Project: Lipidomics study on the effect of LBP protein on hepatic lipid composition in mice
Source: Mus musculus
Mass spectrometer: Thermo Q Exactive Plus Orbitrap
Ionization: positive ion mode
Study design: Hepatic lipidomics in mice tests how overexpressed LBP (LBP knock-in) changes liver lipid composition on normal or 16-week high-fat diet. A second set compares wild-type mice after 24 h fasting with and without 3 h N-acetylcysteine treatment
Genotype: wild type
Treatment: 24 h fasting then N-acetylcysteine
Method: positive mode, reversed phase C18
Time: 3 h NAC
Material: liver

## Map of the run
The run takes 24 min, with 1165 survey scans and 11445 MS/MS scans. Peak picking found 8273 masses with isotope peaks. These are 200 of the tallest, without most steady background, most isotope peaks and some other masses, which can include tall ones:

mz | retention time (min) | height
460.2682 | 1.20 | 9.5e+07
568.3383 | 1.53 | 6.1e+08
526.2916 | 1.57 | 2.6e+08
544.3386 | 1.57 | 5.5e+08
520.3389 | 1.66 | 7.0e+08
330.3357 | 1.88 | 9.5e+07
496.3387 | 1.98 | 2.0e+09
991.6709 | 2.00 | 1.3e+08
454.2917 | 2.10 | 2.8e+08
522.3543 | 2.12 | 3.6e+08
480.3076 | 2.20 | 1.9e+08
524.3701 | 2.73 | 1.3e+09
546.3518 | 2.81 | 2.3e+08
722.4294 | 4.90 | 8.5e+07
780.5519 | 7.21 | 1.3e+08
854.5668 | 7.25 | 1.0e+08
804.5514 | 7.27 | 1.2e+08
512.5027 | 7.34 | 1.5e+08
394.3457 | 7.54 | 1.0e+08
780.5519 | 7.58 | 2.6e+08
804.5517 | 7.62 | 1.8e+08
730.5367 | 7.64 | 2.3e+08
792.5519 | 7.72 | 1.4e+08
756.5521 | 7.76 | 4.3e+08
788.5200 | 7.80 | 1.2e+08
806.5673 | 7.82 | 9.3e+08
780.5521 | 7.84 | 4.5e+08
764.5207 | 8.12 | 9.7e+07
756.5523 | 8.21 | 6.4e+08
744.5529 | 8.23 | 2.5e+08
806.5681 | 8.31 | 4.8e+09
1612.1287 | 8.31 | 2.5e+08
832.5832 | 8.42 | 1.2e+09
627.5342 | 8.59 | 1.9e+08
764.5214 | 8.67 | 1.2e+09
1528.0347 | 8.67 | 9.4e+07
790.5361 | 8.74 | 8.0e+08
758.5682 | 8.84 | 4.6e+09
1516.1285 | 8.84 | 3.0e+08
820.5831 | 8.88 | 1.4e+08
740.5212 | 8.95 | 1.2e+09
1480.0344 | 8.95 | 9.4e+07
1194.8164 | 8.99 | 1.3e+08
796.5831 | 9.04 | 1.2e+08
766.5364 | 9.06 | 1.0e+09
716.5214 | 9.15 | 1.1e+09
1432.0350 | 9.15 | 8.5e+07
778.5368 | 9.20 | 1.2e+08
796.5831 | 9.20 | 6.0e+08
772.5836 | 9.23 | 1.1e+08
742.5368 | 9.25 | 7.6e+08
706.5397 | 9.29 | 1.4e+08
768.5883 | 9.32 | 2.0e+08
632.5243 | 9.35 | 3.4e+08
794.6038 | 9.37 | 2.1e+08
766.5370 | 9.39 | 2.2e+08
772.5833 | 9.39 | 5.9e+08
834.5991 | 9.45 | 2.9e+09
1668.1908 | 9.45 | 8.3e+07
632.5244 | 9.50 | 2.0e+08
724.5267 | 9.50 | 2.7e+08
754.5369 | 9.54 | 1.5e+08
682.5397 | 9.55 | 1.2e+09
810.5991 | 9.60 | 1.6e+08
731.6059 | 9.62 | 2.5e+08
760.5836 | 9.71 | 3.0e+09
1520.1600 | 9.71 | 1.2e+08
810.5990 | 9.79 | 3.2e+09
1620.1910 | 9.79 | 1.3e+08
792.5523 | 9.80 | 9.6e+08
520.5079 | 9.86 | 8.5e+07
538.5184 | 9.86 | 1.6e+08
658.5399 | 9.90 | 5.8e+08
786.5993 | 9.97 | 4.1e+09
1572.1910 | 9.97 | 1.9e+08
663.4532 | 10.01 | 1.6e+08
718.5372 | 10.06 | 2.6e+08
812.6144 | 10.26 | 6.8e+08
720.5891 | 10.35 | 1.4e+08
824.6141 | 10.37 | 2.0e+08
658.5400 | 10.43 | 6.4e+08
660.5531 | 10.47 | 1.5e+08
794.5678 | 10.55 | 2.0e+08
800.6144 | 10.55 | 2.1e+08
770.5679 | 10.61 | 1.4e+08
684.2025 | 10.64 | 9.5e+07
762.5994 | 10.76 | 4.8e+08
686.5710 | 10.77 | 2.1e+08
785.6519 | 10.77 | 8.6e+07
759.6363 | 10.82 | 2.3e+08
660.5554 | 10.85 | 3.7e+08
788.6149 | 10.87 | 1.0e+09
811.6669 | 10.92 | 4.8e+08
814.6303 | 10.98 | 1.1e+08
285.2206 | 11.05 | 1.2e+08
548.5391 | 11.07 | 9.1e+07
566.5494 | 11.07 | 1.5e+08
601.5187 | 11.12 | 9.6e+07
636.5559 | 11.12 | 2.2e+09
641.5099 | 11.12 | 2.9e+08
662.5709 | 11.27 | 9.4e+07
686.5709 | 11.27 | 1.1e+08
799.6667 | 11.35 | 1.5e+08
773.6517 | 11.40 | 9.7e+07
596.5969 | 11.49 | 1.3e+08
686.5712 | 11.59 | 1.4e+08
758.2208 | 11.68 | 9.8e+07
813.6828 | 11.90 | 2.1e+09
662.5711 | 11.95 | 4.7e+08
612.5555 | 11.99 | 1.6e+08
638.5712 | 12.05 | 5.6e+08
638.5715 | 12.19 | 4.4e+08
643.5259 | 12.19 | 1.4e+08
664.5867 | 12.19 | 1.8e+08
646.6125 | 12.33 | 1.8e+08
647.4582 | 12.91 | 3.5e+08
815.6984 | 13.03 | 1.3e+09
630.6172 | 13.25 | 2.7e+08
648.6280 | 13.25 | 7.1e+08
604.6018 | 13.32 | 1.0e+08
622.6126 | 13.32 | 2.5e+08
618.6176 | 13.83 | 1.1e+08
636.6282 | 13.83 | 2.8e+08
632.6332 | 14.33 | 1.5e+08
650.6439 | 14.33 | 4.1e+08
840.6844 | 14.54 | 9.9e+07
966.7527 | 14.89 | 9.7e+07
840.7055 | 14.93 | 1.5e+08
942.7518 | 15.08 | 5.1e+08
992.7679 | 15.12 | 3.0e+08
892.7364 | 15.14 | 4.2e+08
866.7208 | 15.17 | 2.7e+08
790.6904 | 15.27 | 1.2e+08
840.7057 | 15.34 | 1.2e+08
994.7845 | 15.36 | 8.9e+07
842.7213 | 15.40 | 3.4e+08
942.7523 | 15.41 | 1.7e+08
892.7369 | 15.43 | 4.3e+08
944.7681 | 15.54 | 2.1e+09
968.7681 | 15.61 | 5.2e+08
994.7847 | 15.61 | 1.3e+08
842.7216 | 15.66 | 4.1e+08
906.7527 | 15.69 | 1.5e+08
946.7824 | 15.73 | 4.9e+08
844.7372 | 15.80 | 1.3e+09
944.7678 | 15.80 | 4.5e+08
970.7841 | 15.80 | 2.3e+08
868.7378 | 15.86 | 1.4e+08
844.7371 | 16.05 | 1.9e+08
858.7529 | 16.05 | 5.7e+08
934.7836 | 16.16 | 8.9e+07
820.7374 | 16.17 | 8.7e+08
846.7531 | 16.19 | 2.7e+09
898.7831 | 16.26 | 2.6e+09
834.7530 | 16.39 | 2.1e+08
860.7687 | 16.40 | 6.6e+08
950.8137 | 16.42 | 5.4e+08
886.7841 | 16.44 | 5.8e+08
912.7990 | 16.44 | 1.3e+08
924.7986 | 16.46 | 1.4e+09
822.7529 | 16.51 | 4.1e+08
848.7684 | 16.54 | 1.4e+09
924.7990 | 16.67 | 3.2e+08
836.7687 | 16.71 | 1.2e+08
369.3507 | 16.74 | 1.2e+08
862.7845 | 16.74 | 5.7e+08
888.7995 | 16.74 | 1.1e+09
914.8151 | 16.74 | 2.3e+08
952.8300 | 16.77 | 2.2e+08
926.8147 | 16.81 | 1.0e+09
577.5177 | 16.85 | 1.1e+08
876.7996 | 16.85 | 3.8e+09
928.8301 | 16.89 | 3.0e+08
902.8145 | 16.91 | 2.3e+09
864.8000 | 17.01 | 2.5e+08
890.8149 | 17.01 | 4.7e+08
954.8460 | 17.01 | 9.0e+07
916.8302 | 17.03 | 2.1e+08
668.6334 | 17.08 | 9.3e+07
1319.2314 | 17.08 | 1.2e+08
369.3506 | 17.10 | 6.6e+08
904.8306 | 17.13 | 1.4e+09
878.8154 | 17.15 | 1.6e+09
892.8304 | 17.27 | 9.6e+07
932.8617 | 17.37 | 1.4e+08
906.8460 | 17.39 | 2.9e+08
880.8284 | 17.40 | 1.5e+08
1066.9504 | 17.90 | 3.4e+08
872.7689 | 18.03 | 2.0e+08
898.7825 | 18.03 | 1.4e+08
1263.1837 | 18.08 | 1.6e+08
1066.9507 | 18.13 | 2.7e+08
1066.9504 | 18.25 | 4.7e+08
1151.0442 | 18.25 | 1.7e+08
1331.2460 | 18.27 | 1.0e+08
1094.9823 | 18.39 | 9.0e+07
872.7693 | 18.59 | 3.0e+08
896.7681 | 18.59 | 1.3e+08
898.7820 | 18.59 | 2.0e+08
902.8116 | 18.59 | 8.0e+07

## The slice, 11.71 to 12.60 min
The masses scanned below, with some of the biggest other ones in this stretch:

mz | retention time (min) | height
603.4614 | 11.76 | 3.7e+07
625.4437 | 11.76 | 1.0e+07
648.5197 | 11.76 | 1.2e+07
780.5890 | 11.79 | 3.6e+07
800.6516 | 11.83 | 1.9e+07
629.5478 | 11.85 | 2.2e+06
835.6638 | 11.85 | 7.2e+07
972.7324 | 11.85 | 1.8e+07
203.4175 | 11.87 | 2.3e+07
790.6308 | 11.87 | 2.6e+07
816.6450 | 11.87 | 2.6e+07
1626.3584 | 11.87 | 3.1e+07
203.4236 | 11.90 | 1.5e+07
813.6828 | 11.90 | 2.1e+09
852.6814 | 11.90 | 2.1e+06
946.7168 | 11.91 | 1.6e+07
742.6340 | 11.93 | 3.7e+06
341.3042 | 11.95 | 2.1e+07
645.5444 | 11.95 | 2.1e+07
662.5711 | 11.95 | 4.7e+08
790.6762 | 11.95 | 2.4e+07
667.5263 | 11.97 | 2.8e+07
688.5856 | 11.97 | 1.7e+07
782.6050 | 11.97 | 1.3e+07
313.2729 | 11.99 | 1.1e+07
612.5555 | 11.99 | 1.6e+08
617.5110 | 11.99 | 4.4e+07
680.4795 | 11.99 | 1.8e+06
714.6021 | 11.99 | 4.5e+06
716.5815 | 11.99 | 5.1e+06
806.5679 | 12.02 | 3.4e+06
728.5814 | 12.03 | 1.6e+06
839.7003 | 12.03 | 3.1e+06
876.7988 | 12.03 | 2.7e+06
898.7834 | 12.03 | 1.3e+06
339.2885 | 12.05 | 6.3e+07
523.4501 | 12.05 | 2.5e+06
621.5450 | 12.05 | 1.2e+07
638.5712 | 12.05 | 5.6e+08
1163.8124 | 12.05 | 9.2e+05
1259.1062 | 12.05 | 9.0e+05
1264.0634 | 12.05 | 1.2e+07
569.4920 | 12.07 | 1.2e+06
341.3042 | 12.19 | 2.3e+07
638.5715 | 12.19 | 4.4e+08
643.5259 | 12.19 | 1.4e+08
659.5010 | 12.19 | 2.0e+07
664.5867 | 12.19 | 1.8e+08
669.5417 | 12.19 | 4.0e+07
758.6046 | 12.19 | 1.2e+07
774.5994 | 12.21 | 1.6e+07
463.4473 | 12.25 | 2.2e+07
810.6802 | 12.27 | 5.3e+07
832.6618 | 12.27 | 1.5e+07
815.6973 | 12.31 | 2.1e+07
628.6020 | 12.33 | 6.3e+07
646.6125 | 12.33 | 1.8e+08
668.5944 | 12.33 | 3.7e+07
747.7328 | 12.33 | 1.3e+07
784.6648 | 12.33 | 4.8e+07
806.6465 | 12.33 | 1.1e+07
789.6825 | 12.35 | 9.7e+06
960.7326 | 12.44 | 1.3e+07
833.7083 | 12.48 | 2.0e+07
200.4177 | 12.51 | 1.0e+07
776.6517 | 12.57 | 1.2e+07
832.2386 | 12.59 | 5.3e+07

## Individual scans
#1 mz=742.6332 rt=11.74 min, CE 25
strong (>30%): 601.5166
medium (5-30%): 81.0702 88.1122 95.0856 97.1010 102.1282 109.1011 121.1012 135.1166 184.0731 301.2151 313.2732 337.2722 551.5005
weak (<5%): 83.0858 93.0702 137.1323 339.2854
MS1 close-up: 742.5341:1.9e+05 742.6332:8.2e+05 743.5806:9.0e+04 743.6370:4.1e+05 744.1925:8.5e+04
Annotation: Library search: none. No formula scored well. Low-mass fragments fit 135.1166 C10H15+, 121.1012 C9H13+, 109.1011 C8H13+, 102.1282 C6H16N+, 97.1010 C7H13+, 95.0856 C7H11+, 88.1122 C5H14N+, 81.0702 C6H9+.

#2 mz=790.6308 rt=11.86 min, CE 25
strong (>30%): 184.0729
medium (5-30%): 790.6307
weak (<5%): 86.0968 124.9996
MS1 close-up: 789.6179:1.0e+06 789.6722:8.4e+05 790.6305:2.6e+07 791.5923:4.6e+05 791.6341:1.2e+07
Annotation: Ion formula C44H89NO8P+; adduct and structure open. (p = 1.00).
Peak assignments:
- m/z 184.0729 C5H15NO4P+
- m/z 790.6307 precursor

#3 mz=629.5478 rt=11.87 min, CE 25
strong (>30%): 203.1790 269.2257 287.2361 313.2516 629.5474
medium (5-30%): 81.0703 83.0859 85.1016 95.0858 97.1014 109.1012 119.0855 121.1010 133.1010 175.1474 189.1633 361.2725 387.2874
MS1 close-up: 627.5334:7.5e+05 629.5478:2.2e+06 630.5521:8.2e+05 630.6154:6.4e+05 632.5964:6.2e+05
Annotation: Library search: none. No formula scored well. Low-mass fragments fit 133.1010 C10H13+, 121.1010 C9H13+, 119.0855 C9H11+, 109.1012 C8H13+, 97.1014 C7H13+, 95.0858 C7H11+, 85.1016 C6H13+, 83.0859 C6H11+, 81.0703 C6H9+.

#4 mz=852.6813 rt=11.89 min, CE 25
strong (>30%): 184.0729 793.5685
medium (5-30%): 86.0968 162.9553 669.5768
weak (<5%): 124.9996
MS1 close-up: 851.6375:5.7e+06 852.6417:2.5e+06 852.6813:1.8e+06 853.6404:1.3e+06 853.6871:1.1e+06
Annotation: Ion C50H95NO7P+, likely [M+H]+ of C50H94NO7P; structure open. (p = 0.84) Likely class: Glycerophospholipids. The spectrum may be mixed.
Peak assignments:
- m/z 86.0968 C5H12N+
- m/z 184.0729 C5H15NO4P+

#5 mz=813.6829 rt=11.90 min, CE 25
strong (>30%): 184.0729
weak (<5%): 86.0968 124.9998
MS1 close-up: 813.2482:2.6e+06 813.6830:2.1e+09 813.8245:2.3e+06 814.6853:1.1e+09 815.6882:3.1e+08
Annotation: Ion C47H94N2O6P+, likely [M+H]+ of C47H93N2O6P; structure open. (p = 0.99).
Peak assignments:
- m/z 86.0968 C5H12N+
- m/z 184.0729 C5H15NO4P+

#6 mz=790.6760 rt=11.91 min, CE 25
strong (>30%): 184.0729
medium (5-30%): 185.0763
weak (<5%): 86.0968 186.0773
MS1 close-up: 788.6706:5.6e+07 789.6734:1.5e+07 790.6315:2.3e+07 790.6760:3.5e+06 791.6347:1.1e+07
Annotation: Ion formula probably C44H93N3O6P+. This ion alone may not settle the call. (p = 0.70) The spectrum may be mixed.

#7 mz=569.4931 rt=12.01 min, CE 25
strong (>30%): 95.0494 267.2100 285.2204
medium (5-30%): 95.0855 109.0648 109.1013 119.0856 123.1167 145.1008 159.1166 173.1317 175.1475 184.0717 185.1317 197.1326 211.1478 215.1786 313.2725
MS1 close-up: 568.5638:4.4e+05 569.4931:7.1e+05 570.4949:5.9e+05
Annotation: Ion formula probably C38H65O3+.

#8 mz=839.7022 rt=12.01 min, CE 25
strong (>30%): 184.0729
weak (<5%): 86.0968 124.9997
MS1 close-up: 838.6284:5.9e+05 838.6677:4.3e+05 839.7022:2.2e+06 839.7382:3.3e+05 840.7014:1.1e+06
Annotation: [M+H]+ of SM 44:3;O2, C49H95N2O6P (rule-based lipid annotation).
Peak assignments:
- m/z 86.0968 C5H12N+
- m/z 184.0729 C5H15NO4P+

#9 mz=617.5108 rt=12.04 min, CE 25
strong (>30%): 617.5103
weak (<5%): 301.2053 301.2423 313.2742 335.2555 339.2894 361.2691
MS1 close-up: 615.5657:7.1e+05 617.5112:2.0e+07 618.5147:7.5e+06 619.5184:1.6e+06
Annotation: Ion formula probably C37H70NaO5+.
Peak assignments:
- m/z 313.2742 C19H37O3+
- m/z 335.2555 C19H36NaO3+
- m/z 339.2894 C21H39O3+
- m/z 617.5103 precursor

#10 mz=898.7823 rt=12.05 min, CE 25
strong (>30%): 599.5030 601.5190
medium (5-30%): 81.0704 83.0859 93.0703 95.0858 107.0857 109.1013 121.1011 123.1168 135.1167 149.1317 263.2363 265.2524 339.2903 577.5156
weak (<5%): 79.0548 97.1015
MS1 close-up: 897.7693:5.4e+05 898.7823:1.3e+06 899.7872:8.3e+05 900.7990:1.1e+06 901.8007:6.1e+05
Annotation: Ion C57H104NO6+, likely [M+NH4]+ of C57H100O6; structure open. (p = 0.98).
Peak assignments:
- m/z 79.0548 C6H7+
- m/z 81.0704 C6H9+
- m/z 83.0859 C6H11+
- m/z 93.0703 C7H9+
- m/z 95.0858 C7H11+
- m/z 97.1015 C7H13+
- m/z 107.0857 C8H11+
- m/z 109.1013 C8H13+
- m/z 121.1011 C9H13+
- m/z 123.1168 C9H15+
- m/z 135.1167 C10H15+
- m/z 263.2363 C18H31O+
- m/z 265.2524 C18H33O+
- m/z 339.2903 C21H39O3+
- m/z 599.5030 C39H67O4+
- m/z 601.5190 C39H69O4+

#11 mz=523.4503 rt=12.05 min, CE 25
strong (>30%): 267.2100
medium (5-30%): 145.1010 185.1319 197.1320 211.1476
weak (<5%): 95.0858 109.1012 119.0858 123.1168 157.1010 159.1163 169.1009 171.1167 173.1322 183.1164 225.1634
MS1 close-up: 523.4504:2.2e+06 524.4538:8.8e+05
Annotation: Ion formula C36H59O2+; adduct and structure open.

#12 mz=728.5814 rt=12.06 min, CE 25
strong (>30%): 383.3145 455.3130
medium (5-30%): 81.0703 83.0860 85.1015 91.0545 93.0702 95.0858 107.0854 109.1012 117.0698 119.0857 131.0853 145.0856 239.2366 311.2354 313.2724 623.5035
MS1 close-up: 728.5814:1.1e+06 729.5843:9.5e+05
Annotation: Ion formula C45H78NO6+; adduct and structure open.

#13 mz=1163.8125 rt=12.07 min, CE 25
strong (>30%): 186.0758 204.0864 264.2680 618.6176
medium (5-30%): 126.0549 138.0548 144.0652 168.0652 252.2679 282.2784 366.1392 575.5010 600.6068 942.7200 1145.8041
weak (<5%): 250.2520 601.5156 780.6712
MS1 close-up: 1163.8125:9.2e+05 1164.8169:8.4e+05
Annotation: [M+H]+ of C61H114N2O18; a weak lead is GA2 d18:1/23:0, CCCCCCCCCCCCCC=CC(O)C(COC1OC(CO)C(OC2OC(CO)C(OC3OC(CO)C(O)C(O)C3NC(C)=O)C(O)C2O)C(O)C1O)NC(=O)CCCCCCCCCCCCCCCCCCCCCC or something close to it. (p = 0.52).
Chance of each structure for C61H114N2O18 [M+H]+:
- GA2 d18:1/23:0, CCCCCCCCCCCCCC=CC(O)C(COC1OC(CO)C(OC2OC(CO)C(OC3OC(CO)C(O)C(O)C3NC(C)=O)C(O)C2O)C(O)C1O)NC(=O)CCCCCCCCCCCCCCCCCCCCCC, p=0.36
- something else, p=0.64
Peak assignments:
- m/z 126.0549 C6H8NO2+
- m/z 138.0548 C7H8NO2+
- m/z 144.0652 C6H10NO3+
- m/z 168.0652 C8H10NO3+
- m/z 186.0758 C8H12NO4+
- m/z 204.0864 C8H14NO5+
- m/z 264.2680 C18H34N+
- m/z 282.2784 C18H36NO+
- m/z 366.1392 C14H24NO10+
- m/z 780.6712 C47H90NO7+
- m/z 1145.8041 C61H113N2O17+ (H2O lost)

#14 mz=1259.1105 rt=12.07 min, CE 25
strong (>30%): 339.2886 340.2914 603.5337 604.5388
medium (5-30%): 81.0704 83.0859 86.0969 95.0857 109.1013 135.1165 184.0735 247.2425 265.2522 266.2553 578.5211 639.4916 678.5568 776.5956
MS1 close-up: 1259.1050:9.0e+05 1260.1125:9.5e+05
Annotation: Ion formula probably C78H148NO10+.
Peak assignments:
- m/z 81.0704 C6H9+
- m/z 83.0859 C6H11+
- m/z 86.0969 C5H12N+
- m/z 95.0857 C7H11+
- m/z 109.1013 C8H13+
- m/z 135.1165 C10H15+
- m/z 247.2425 C18H31+
- m/z 265.2522 C18H33O+
- m/z 339.2886 C21H39O3+

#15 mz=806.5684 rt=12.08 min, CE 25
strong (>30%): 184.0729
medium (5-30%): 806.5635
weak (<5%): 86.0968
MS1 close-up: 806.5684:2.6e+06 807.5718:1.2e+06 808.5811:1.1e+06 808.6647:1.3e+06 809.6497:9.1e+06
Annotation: Lipid PC 38:6 (C46H80NO8P, [M+H]+); chains and positions are not fixed. (p = 0.96).
Peak assignments:
- m/z 86.0968 C5H12N+
- m/z 184.0729 C5H15NO4P+
- m/z 806.5635 precursor

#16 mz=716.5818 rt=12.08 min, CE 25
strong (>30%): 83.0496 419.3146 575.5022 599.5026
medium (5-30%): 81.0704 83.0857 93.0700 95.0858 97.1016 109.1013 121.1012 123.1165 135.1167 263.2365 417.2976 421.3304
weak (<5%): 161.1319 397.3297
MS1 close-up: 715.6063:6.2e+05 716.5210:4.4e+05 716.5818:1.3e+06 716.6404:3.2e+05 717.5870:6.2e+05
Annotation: Ion formula probably C44H78NO6+.
Peak assignments:
- m/z 81.0704 C6H9+
- m/z 83.0496 C5H7O+
- m/z 83.0857 C6H11+
- m/z 93.0700 C7H9+
- m/z 95.0858 C7H11+
- m/z 97.1016 C7H13+
- m/z 109.1013 C8H13+
- m/z 121.1012 C9H13+
- m/z 123.1165 C9H15+
- m/z 135.1167 C10H15+
- m/z 161.1319 C12H17+
- m/z 263.2365 C18H31O+
- m/z 419.3146 C26H43O4+
- m/z 421.3304 C26H45O4+
- m/z 575.5022 C37H67O4+ (C7H11NO2 lost)
- m/z 599.5026 C39H67O4+ (C5H11NO2 lost)

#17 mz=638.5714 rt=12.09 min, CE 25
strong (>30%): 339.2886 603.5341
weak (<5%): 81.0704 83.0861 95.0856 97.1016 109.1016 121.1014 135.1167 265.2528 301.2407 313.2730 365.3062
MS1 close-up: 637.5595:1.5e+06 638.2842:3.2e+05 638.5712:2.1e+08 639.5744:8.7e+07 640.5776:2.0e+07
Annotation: Level 3: DG 18:1_18:1 | C39H72O5 | [M+NH4]+.
Peak assignments:
- m/z 95.0856 C7H11+
- m/z 265.2528 C18H33O+
- m/z 339.2886 C21H39O3+
- m/z 603.5341 C39H71O4+ (H2O + NH3 lost)

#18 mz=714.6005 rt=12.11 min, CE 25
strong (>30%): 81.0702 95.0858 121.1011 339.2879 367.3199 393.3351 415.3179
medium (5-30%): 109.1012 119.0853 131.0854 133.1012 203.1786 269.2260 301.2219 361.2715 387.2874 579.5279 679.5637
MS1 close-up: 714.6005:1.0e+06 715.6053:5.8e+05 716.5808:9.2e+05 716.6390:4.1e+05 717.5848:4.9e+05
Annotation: DG 42:6, C45H76O5, [M+NH4]+; diacylglycerol by its class-specific fragments.
Peak assignments:
- m/z 81.0702 C6H9+
- m/z 95.0858 C7H11+
- m/z 109.1012 C8H13+
- m/z 119.0853 C9H11+
- m/z 121.1011 C9H13+
- m/z 131.0854 C10H11+
- m/z 133.1012 C10H13+
- m/z 269.2260 C20H29+
- m/z 367.3199 C23H43O3+

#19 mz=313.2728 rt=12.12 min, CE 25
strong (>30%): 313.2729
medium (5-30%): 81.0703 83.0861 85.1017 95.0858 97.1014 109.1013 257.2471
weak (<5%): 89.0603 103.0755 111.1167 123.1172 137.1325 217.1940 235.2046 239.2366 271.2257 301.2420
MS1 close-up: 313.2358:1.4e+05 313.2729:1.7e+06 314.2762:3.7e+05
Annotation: Ion formula C19H37O3+; adduct and structure open. May be an in-source fragment. (p = 1.00).
Peak assignments:
- m/z 81.0703 C6H9+
- m/z 83.0861 C6H11+
- m/z 85.1017 C6H13+
- m/z 95.0858 C7H11+
- m/z 97.1014 C7H13+
- m/z 103.0755 C5H11O2+
- m/z 109.1013 C8H13+
- m/z 111.1167 C8H15+
- m/z 123.1172 C9H15+ (C10H22O3 lost)
- m/z 137.1325 C10H17+ (C9H20O3 lost)
- m/z 239.2366 C16H31O+ (C3H6O2 lost)
- m/z 257.2471 C16H33O2+ (C3H4O lost)
- m/z 313.2729 precursor

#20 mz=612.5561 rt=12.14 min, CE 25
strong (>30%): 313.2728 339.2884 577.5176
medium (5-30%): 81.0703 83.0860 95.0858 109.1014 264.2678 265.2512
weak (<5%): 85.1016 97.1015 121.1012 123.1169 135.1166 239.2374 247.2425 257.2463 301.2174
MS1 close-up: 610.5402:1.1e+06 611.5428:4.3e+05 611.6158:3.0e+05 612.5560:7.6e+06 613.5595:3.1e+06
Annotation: The fragments point to diacylglycerol: DG 16:0_18:1, C37H70O5, [M+NH4]+.
Peak assignments:
- m/z 81.0703 C6H9+
- m/z 83.0860 C6H11+
- m/z 85.1016 C6H13+
- m/z 95.0858 C7H11+
- m/z 97.1015 C7H13+
- m/z 109.1014 C8H13+
- m/z 135.1166 C10H15+
- m/z 577.5176 C37H69O4+ (H2O + NH3 lost)

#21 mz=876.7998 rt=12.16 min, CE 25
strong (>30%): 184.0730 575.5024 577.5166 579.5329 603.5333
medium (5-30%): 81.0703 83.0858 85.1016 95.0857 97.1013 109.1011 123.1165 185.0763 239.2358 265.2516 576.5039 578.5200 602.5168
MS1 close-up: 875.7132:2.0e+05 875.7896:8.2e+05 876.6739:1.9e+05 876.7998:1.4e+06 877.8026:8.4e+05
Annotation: [M+NH4]+ of TG 52:2, C55H102O6 (rule-based lipid annotation).
Peak assignments:
- m/z 81.0703 C6H9+
- m/z 83.0858 C6H11+
- m/z 85.1016 C6H13+
- m/z 95.0857 C7H11+
- m/z 97.1013 C7H13+
- m/z 109.1011 C8H13+
- m/z 123.1165 C9H15+
- m/z 575.5024 C37H67O4+
- m/z 603.5333 C39H71O4+

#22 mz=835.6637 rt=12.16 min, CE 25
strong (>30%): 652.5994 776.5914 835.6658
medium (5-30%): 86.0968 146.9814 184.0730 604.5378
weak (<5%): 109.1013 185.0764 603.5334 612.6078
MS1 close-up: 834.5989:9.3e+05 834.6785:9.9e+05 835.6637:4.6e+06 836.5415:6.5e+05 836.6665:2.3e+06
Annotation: Lipid SM 42:2;O2 (C47H93N2O6P, [M+Na]+); chains and positions are not fixed. (p = 0.94).
Peak assignments:
- m/z 86.0968 C5H12N+
- m/z 652.5994 C42H79NNaO2+ (C5H14NO4P lost)
- m/z 776.5914 C44H84NNaO6P+ (C3H9N lost)
- m/z 835.6658 precursor

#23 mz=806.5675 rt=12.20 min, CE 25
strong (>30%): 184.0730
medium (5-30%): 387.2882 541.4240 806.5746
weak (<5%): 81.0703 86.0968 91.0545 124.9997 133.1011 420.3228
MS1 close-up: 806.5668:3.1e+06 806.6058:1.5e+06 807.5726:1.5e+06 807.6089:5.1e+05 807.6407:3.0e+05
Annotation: Level 3: PC 38:6 | C46H80NO8P | [M+H]+.
Peak assignments:
- m/z 86.0968 C5H12N+
- m/z 184.0730 C5H15NO4P+
- m/z 420.3228 C22H47NO4P+
- m/z 806.5746 precursor

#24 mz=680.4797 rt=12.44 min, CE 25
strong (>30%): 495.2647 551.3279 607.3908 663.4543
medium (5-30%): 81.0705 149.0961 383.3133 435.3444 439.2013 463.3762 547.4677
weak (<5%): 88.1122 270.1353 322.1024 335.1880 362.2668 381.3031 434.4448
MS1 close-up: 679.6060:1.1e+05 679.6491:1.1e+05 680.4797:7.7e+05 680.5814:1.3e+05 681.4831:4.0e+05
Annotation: [M+NH4]+ of C42H63O4P; probably Tris(2,4-di-tert-butylphenyl)phosphate, CC(C)(C)c1ccc(OP(=O)(Oc2ccc(C(C)(C)C)cc2C(C)(C)C)Oc2ccc(C(C)(C)C)cc2C(C)(C)C)c(C(C)(C)C)c1 or a near isomer. (p = 0.75).
Chance of each structure for C42H63O4P [M+NH4]+:
- Tris(2,4-di-tert-butylphenyl)phosphate, CC(C)(C)c1ccc(OP(=O)(Oc2ccc(C(C)(C)C)cc2C(C)(C)C)Oc2ccc(C(C)(C)C)cc2C(C)(C)C)c(C(C)(C)C)c1, p=0.35
- tris(3,5-ditert-butylphenyl) phosphate, CC(C)(C)c1cc(OP(=O)(Oc2cc(C(C)(C)C)cc(C(C)(C)C)c2)Oc2cc(C(C)(C)C)cc(C(C)(C)C)c2)cc(C(C)(C)C)c1, p=0.04
- something else, p=0.61
Peak assignments:
- m/z 81.0705 C6H9+
- m/z 149.0961 C10H13O+
- m/z 495.2647 C30H40O4P+ (C12H27N lost)
- m/z 551.3279 C34H48O4P+ (C8H19N lost)
- m/z 607.3908 C38H56O4P+ (C4H11N lost)
- m/z 663.4543 C42H64O4P+ (NH3 lost)

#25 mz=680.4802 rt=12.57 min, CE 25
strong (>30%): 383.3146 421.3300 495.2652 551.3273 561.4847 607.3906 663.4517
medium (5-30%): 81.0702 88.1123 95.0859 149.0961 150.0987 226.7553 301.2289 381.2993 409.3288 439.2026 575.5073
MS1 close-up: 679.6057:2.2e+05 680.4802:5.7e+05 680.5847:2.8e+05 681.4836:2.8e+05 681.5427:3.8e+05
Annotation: Ion formula probably C42H67NO4P+. (p = 0.59).
Peak assignments:
- m/z 81.0702 C6H9+
- m/z 95.0859 C7H11+
- m/z 149.0961 C10H13O+
- m/z 439.2026 C26H32O4P+
- m/z 495.2652 C30H40O4P+ (C12H27N lost)
- m/z 551.3273 C34H48O4P+ (C8H19N lost)
- m/z 607.3906 C38H56O4P+ (C4H11N lost)

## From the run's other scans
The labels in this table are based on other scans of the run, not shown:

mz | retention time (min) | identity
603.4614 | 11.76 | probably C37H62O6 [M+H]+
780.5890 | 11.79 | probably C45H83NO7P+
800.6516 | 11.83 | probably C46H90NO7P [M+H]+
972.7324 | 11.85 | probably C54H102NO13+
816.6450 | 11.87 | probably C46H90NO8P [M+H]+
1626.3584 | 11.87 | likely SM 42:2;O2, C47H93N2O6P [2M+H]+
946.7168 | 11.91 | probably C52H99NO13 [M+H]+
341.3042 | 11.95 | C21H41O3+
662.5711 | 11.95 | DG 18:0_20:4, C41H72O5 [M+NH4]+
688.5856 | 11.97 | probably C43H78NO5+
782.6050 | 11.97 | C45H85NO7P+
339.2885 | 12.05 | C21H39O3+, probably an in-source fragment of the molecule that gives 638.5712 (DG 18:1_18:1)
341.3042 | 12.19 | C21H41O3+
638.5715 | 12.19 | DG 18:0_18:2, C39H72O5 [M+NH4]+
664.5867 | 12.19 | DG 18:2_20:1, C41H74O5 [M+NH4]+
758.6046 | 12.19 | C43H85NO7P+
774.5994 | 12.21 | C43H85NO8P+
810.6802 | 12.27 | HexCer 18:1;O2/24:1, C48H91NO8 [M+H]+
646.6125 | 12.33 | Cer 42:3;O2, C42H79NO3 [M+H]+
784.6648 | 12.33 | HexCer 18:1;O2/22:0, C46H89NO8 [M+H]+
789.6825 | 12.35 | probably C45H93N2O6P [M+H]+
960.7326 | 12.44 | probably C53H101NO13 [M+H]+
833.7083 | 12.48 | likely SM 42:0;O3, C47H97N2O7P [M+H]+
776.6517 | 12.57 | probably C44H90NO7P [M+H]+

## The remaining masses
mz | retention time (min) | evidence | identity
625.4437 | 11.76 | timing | probably [M+Na]+ of the molecule that gives 603.4614 (C37H62O6)
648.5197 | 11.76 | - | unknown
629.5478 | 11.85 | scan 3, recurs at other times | unknown (perhaps background, or a peak's tail)
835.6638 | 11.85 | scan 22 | SM 42:2;O2, C47H93N2O6P [M+Na]+
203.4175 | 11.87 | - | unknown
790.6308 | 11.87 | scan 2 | C44H89NO8P+
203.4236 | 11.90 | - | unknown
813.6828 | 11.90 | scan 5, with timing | probably [M+H]+ of the molecule that gives 1626.3584 (likely SM 42:2;O2)
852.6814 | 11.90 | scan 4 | probably C50H94NO7P [M+H]+ (the spectrum may be mixed)
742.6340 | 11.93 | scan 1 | unknown
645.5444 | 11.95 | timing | probably [M+H]+ of the molecule that gives 662.5711 (DG 18:0_20:4)
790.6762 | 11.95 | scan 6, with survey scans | probably an isotope peak of 787.6672, and not the ion that its scan alone suggests
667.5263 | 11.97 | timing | probably [M+Na]+ of the molecule that gives 662.5711 (DG 18:0_20:4)
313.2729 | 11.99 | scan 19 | C19H37O3+
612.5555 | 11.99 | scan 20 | DG 16:0_18:1, C37H70O5 [M+NH4]+
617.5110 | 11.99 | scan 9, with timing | probably [M+Na]+ of the molecule that gives 612.5555 (DG 16:0_18:1)
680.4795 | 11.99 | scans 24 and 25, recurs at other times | likely Tris(2,4-di-tert-butylphenyl)phosphate or an isomer, C42H63O4P [M+NH4]+, usually a lab contaminant (perhaps background, or a peak's tail)
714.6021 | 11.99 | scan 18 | DG 42:6, C45H76O5 [M+NH4]+
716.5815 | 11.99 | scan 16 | tentatively C44H78NO6+
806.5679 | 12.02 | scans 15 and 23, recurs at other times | PC 38:6, C46H80NO8P [M+H]+ (perhaps background, or a peak's tail)
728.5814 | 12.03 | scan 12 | probably C45H78NO6+
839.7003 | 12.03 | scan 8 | SM 44:3;O2, C49H95N2O6P [M+H]+
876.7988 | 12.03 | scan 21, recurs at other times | TG 52:2, C55H102O6 [M+NH4]+ (perhaps background, or a peak's tail)
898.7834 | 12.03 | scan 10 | probably C57H100O6 [M+NH4]+
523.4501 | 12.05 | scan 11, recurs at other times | probably C36H59O2+ (perhaps background, or a peak's tail)
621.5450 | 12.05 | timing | probably [M+H]+ of the molecule that gives 638.5712 (DG 18:1_18:1)
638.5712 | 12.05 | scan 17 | DG 18:1_18:1, C39H72O5 [M+NH4]+
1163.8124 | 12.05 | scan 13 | tentatively GA2 d18:1/23:0 or an isomer, C61H114N2O18 [M+H]+
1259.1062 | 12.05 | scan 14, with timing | probably [2M+NH4]+ of the molecule that gives 638.5712 (DG 18:1_18:1)
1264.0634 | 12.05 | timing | probably [2M+Na]+ of the molecule that gives 638.5712 (DG 18:1_18:1)
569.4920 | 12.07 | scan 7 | tentatively C38H65O3+
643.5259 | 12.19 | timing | probably [M+Na]+ of the molecule that gives 638.5715 (DG 18:0_18:2)
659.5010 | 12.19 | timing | probably [M+K]+ of the molecule that gives 638.5715 (DG 18:0_18:2)
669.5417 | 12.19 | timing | probably [M+Na]+ of the molecule that gives 664.5867 (DG 18:2_20:1)
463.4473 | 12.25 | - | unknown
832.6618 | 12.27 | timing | probably [M+Na]+ of the molecule that gives 810.6802 (HexCer 18:1;O2/24:1)
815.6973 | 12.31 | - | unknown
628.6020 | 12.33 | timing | probably [M+H-H2O]+ of the molecule that gives 646.6125 (Cer 42:3;O2)
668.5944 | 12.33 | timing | probably [M+Na]+ of the molecule that gives 646.6125 (Cer 42:3;O2)
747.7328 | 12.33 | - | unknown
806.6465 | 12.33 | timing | probably [M+Na]+ of the molecule that gives 784.6648 (HexCer 18:1;O2/22:0)
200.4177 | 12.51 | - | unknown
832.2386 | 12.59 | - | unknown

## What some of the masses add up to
- At 11.76 min, 2 masses probably come from one molecule, C37H62O6: 603.4614 [M+H]+ and 625.4437 [M+Na]+.
- At 11.87 min, 2 masses probably come from one molecule, likely SM 42:2;O2 (C47H93N2O6P): 1626.3584 [2M+H]+ and 813.6828 [M+H]+.
- At 11.95 min, 3 masses probably come from one molecule, DG 18:0_20:4 (C41H72O5): 662.5711 [M+NH4]+, 645.5444 [M+H]+ and 667.5263 [M+Na]+.
- At 11.99 min, 2 masses probably come from one molecule, DG 16:0_18:1 (C37H70O5): 612.5555 [M+NH4]+ and 617.5110 [M+Na]+.
- At 12.05 min, 5 masses probably come from one molecule, DG 18:1_18:1 (C39H72O5): 638.5712 [M+NH4]+, 621.5450 [M+H]+, 1264.0634 [2M+Na]+, 1259.1062 [2M+NH4]+ and 339.2885 fragment.
- At 12.19 min, 3 masses probably come from one molecule, DG 18:0_18:2 (C39H72O5): 638.5715 [M+NH4]+, 643.5259 [M+Na]+ and 659.5010 [M+K]+.
- At 12.19 min, 2 masses probably come from one molecule, DG 18:2_20:1 (C41H74O5): 664.5867 [M+NH4]+ and 669.5417 [M+Na]+.
- At 12.27 min, 2 masses probably come from one molecule, HexCer 18:1;O2/24:1 (C48H91NO8): 810.6802 [M+H]+ and 832.6618 [M+Na]+.
- At 12.33 min, 3 masses probably come from one molecule, Cer 42:3;O2 (C42H79NO3): 646.6125 [M+H]+, 668.5944 [M+Na]+ and 628.6020 [M+H-H2O]+.
- At 12.33 min, 2 masses probably come from one molecule, HexCer 18:1;O2/22:0 (C46H89NO8): 784.6648 [M+H]+ and 806.6465 [M+Na]+.